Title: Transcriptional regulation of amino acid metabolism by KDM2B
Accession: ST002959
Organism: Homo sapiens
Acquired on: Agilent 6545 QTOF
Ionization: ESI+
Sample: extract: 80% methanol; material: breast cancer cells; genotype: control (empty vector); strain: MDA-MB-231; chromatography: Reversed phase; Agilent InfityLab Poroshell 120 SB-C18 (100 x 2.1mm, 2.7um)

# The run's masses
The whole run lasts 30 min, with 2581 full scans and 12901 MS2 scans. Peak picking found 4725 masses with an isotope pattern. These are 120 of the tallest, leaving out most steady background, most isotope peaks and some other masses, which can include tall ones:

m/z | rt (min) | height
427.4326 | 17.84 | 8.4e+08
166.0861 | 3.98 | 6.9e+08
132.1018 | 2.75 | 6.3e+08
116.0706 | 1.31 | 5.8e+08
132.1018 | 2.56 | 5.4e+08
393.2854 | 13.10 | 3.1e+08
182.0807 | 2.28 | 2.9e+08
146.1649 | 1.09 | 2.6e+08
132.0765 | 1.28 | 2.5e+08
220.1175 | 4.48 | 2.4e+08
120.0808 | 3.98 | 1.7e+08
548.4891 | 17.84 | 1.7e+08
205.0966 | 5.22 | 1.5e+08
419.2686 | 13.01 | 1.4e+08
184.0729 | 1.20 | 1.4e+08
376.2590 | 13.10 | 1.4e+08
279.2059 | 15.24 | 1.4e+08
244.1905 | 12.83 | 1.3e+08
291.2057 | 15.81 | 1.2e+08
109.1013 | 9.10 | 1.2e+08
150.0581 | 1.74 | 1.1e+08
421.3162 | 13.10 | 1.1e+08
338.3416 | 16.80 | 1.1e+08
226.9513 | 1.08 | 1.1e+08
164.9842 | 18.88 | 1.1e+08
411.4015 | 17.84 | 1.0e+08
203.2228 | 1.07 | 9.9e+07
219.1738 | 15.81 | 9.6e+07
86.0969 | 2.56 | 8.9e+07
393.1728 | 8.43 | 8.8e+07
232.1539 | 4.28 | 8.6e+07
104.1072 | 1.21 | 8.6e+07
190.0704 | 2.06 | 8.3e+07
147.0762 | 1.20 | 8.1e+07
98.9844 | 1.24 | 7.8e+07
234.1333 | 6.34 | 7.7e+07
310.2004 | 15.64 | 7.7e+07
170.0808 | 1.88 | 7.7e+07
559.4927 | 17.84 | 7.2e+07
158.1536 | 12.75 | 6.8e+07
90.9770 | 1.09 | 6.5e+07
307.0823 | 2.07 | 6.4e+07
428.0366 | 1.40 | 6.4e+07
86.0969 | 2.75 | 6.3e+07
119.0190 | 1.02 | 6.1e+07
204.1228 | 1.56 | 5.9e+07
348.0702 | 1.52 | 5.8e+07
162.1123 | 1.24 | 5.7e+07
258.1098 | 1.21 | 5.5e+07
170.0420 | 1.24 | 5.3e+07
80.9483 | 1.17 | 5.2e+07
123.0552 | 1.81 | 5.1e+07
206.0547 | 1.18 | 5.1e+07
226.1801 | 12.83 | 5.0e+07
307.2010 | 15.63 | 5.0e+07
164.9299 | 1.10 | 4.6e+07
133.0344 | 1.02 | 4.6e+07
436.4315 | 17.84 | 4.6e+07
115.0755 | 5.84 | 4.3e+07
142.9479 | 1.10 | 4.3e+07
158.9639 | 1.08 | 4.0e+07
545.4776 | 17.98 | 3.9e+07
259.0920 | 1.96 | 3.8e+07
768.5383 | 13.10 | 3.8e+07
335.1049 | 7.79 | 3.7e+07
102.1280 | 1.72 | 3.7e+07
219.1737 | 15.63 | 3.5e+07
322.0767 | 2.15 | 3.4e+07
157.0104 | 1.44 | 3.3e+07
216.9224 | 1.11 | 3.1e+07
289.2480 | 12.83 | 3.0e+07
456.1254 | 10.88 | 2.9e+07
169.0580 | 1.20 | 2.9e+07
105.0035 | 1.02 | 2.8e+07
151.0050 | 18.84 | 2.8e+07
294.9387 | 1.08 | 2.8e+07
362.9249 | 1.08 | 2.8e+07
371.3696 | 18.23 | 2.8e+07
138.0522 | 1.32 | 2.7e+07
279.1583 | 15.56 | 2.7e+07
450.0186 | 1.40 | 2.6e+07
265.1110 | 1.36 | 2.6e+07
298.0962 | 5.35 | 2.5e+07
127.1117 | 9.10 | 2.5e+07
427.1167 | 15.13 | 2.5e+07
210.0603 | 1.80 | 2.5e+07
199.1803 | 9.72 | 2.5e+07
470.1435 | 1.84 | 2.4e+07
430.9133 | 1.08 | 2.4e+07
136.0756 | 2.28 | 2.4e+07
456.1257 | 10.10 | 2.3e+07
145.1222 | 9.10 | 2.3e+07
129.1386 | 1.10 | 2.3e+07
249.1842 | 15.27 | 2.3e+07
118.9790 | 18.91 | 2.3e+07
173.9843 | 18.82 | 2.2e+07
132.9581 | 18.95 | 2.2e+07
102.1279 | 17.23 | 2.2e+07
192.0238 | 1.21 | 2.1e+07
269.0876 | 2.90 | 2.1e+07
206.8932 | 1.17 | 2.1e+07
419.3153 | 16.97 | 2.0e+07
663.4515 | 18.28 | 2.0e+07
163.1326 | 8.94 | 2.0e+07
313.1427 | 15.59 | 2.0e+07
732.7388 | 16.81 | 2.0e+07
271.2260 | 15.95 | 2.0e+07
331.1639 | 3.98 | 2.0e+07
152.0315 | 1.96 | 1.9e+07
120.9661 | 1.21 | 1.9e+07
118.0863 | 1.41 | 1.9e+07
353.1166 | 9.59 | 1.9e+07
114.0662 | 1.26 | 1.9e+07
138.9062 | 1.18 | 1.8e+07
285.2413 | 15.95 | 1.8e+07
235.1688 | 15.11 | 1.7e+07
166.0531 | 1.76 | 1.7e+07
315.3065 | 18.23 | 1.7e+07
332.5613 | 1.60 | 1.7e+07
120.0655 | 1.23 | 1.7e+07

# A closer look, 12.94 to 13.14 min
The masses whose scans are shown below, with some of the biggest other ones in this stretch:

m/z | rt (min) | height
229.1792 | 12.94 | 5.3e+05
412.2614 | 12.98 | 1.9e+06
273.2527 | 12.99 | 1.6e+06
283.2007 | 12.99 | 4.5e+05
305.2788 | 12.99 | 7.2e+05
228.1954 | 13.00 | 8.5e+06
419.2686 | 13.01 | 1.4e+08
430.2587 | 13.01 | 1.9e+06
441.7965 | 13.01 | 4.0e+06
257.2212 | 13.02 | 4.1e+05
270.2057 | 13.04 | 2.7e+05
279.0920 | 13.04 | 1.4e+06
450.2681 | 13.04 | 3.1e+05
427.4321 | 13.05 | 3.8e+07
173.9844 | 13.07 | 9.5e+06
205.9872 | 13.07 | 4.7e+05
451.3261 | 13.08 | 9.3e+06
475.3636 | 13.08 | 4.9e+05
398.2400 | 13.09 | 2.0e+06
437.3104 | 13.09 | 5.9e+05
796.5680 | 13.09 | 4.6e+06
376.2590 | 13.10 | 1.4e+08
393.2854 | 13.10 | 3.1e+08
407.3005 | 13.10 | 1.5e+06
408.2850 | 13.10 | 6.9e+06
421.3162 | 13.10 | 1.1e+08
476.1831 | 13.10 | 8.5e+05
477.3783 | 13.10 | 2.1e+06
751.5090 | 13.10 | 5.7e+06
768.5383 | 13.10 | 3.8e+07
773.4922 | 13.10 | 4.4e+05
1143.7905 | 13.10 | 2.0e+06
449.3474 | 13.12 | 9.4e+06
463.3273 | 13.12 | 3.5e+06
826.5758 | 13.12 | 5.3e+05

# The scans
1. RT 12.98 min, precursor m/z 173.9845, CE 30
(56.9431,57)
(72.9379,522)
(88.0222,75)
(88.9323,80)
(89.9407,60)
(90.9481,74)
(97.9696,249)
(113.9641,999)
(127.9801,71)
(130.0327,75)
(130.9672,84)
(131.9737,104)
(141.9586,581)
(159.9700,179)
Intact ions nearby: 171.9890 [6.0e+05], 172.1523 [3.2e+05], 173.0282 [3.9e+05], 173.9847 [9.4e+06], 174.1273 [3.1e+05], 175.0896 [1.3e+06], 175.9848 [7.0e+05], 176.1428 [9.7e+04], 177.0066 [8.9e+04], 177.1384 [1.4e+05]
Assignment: Reads as inorganic or metal-containing ion.

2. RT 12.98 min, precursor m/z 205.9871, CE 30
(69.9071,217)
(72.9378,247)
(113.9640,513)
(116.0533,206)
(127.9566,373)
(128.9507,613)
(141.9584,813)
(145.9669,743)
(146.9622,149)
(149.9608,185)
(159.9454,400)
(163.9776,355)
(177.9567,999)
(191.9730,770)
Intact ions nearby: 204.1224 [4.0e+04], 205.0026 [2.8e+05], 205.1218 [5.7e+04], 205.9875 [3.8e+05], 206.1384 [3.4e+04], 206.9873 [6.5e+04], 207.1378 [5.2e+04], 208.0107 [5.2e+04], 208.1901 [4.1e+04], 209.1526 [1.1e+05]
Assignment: Reads as inorganic or metal-containing ion.

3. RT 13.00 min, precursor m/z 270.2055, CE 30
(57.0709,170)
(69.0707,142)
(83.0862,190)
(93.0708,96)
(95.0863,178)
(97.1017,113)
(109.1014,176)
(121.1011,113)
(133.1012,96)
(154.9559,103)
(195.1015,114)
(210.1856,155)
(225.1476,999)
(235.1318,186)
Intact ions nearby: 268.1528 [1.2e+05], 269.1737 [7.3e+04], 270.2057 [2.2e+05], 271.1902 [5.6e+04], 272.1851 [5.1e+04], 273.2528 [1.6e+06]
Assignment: The ion is C15H28NO3+. This ion alone may not settle the call.

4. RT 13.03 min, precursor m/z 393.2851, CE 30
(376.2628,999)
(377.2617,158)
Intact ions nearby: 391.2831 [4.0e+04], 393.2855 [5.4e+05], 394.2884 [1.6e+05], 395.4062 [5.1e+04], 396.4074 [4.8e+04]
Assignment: Tentative composition C21H37N4O3+. This ion alone may not settle the call.

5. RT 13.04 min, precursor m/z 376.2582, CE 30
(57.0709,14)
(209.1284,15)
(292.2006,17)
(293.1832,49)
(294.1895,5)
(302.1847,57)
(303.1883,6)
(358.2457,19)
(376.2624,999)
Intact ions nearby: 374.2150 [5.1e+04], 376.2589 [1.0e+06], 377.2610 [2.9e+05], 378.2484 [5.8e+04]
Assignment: Comes out with scan 4, and the two masses fit one molecule, C21H33N3O3, as [M+NH4]+ there and [M+H]+ here. That would make the ion C21H34N3O3+.

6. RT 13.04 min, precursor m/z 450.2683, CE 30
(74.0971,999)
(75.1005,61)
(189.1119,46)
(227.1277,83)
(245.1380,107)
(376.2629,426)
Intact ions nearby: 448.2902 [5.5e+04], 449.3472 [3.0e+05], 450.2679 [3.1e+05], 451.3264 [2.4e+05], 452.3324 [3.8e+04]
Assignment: Tentative composition C21H40NO9+.
Assigned peaks:
- 74.0971 C4H12N+
- 189.1119 C9H17O4+
- 227.1277 C12H19O4+

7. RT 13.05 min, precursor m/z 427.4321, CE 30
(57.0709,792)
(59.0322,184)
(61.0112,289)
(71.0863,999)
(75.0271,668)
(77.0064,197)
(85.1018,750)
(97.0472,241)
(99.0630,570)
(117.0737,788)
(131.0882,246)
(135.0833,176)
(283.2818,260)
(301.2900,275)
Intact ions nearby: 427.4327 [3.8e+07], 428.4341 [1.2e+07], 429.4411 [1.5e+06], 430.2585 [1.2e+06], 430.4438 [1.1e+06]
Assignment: Small ions: 85.1018 C6H13+, 71.0863 C5H11+. No formula scored well. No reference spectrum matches.

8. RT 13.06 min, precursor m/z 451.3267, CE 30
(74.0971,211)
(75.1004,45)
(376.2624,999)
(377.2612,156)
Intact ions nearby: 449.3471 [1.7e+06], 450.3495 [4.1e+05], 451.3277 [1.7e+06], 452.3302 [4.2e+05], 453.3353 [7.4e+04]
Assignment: Small ions: 74.0971 C4H12N+. Tentative formulas, best first: C24H43N4O4+ 0.54. The first would be C24H42N4O4 as [M+H]+. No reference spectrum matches.

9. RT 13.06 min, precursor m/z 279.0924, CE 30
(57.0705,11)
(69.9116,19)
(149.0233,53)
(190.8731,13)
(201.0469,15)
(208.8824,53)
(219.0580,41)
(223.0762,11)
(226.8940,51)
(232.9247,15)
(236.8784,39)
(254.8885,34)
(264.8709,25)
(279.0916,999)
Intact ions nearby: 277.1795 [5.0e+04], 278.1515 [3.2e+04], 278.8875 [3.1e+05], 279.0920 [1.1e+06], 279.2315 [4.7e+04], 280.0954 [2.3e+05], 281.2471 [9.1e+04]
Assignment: Precursor loses C6H6 to 201.0469. Small ions: 57.0705 C4H9+. No formula scored well. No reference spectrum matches.

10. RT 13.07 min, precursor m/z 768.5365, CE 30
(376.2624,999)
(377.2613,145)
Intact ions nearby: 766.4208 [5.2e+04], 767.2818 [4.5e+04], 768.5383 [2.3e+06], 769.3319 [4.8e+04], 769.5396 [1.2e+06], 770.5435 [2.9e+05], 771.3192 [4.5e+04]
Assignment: Appears at about the same time as scan 4, and the two masses fit one molecule, C21H33N3O3, as [M+NH4]+ there and [2M+NH4]+ here. [2M+NH4]+ of C21H33N3O3, probably CC(C)(C)C(=O)Nc1cc(NC(=O)C(C)(C)C)cc(NC(=O)C(C)(C)C)c1. This ion alone may not settle the call.
Assigned peaks:
- 377.2613 C25H33N2O+

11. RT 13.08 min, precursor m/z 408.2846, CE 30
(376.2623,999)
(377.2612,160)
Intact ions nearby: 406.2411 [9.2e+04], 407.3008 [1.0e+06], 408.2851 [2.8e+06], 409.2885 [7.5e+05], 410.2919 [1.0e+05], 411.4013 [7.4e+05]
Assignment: Tentative formulas, best first: C22H38N3O4+ 0.62. The first would be C22H37N3O4 as [M+H]+. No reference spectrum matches.

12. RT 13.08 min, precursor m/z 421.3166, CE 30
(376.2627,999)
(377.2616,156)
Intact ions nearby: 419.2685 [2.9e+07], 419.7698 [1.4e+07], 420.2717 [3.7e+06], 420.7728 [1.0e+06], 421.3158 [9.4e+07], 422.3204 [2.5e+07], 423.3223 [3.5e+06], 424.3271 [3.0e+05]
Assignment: Tentative composition C23H41N4O3+.

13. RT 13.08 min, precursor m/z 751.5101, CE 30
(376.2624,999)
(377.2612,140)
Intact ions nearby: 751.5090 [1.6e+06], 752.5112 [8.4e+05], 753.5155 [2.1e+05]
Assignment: Elutes with scan 10, and the two masses fit one molecule, C21H33N3O3, as [2M+NH4]+ there and [2M+H]+ here. [2M+H]+ of C21H33N3O3, probably CC(C)(C)C(=O)Nc1cc(NC(=O)C(C)(C)C)cc(NC(=O)C(C)(C)C)c1. This ion alone may not settle the call.
Assigned peaks:
- 377.2612 C25H33N2O+

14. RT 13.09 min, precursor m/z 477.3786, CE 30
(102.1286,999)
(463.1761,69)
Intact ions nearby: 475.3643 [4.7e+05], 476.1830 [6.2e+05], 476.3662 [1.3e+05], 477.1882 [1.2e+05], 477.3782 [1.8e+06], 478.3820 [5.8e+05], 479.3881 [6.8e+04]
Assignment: Small ions: 102.1286 C6H16N+. Tentative formulas, best first: C27H49N4O3+ 0.51. The first would be C27H48N4O3 as [M+H]+. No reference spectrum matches.

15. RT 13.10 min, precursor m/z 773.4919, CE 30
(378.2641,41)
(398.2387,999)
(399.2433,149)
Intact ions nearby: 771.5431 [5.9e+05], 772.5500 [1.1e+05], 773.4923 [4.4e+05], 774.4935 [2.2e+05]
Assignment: Elutes with scan 10, and together they fit one molecule, C21H33N3O3, as [2M+NH4]+ there and [2M+Na]+ here. The ion is then C42H66N6NaO6+.
Assigned peaks:
- 398.2387 C16H33N5NaO5+

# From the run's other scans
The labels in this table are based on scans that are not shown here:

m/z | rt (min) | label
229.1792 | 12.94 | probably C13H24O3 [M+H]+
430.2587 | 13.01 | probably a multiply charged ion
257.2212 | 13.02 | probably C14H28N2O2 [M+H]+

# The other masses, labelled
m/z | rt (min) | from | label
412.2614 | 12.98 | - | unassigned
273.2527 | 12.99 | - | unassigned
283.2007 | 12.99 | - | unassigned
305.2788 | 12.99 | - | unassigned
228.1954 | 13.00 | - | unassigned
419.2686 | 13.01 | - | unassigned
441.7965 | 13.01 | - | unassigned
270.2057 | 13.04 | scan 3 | probably C15H28NO3+
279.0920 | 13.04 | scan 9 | unassigned
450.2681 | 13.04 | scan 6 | tentatively C21H40NO9+
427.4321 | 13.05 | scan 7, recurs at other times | unassigned (perhaps background, or a peak's tail)
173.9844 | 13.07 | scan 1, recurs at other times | probably an inorganic or metal-containing ion (perhaps background, or a peak's tail)
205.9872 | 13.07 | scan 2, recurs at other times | probably an inorganic or metal-containing ion (perhaps background, or a peak's tail)
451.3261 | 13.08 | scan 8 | unassigned
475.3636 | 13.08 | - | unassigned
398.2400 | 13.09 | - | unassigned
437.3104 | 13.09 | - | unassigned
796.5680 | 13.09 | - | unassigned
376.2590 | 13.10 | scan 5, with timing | probably [M+H]+ of the molecule that gives 768.5383 (C21H33N3O3), usually a lab contaminant
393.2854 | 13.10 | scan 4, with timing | probably [M+NH4]+ of the molecule that gives 768.5383 (C21H33N3O3), usually a lab contaminant
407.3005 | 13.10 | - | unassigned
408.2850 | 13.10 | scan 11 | unassigned
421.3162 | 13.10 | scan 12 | tentatively C23H41N4O3+
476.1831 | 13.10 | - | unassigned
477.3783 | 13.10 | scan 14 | unassigned
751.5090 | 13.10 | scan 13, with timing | probably [2M+H]+ of the molecule that gives 768.5383 (C21H33N3O3), usually a lab contaminant
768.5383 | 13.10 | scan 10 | likely CC(C)(C)C(=O)Nc1cc(NC(=O)C(C)(C)C)cc(NC(=O)C(C)(C)C)c1, C21H33N3O3 [2M+NH4]+, usually a lab contaminant
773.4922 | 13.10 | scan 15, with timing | probably [2M+Na]+ of the molecule that gives 768.5383 (C21H33N3O3), usually a lab contaminant
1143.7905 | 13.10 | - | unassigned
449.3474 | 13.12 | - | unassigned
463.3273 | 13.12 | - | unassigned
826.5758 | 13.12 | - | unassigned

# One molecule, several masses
- At 13.10 min, 5 masses probably come from one molecule, likely CC(C)(C)C(=O)Nc1cc(NC(=O)C(C)(C)C)cc(NC(=O)C(C)(C)C)c1 (C21H33N3O3), usually a lab contaminant: 768.5383 [2M+NH4]+, 376.2590 [M+H]+, 393.2854 [M+NH4]+, 751.5090 [2M+H]+ and 773.4922 [2M+Na]+.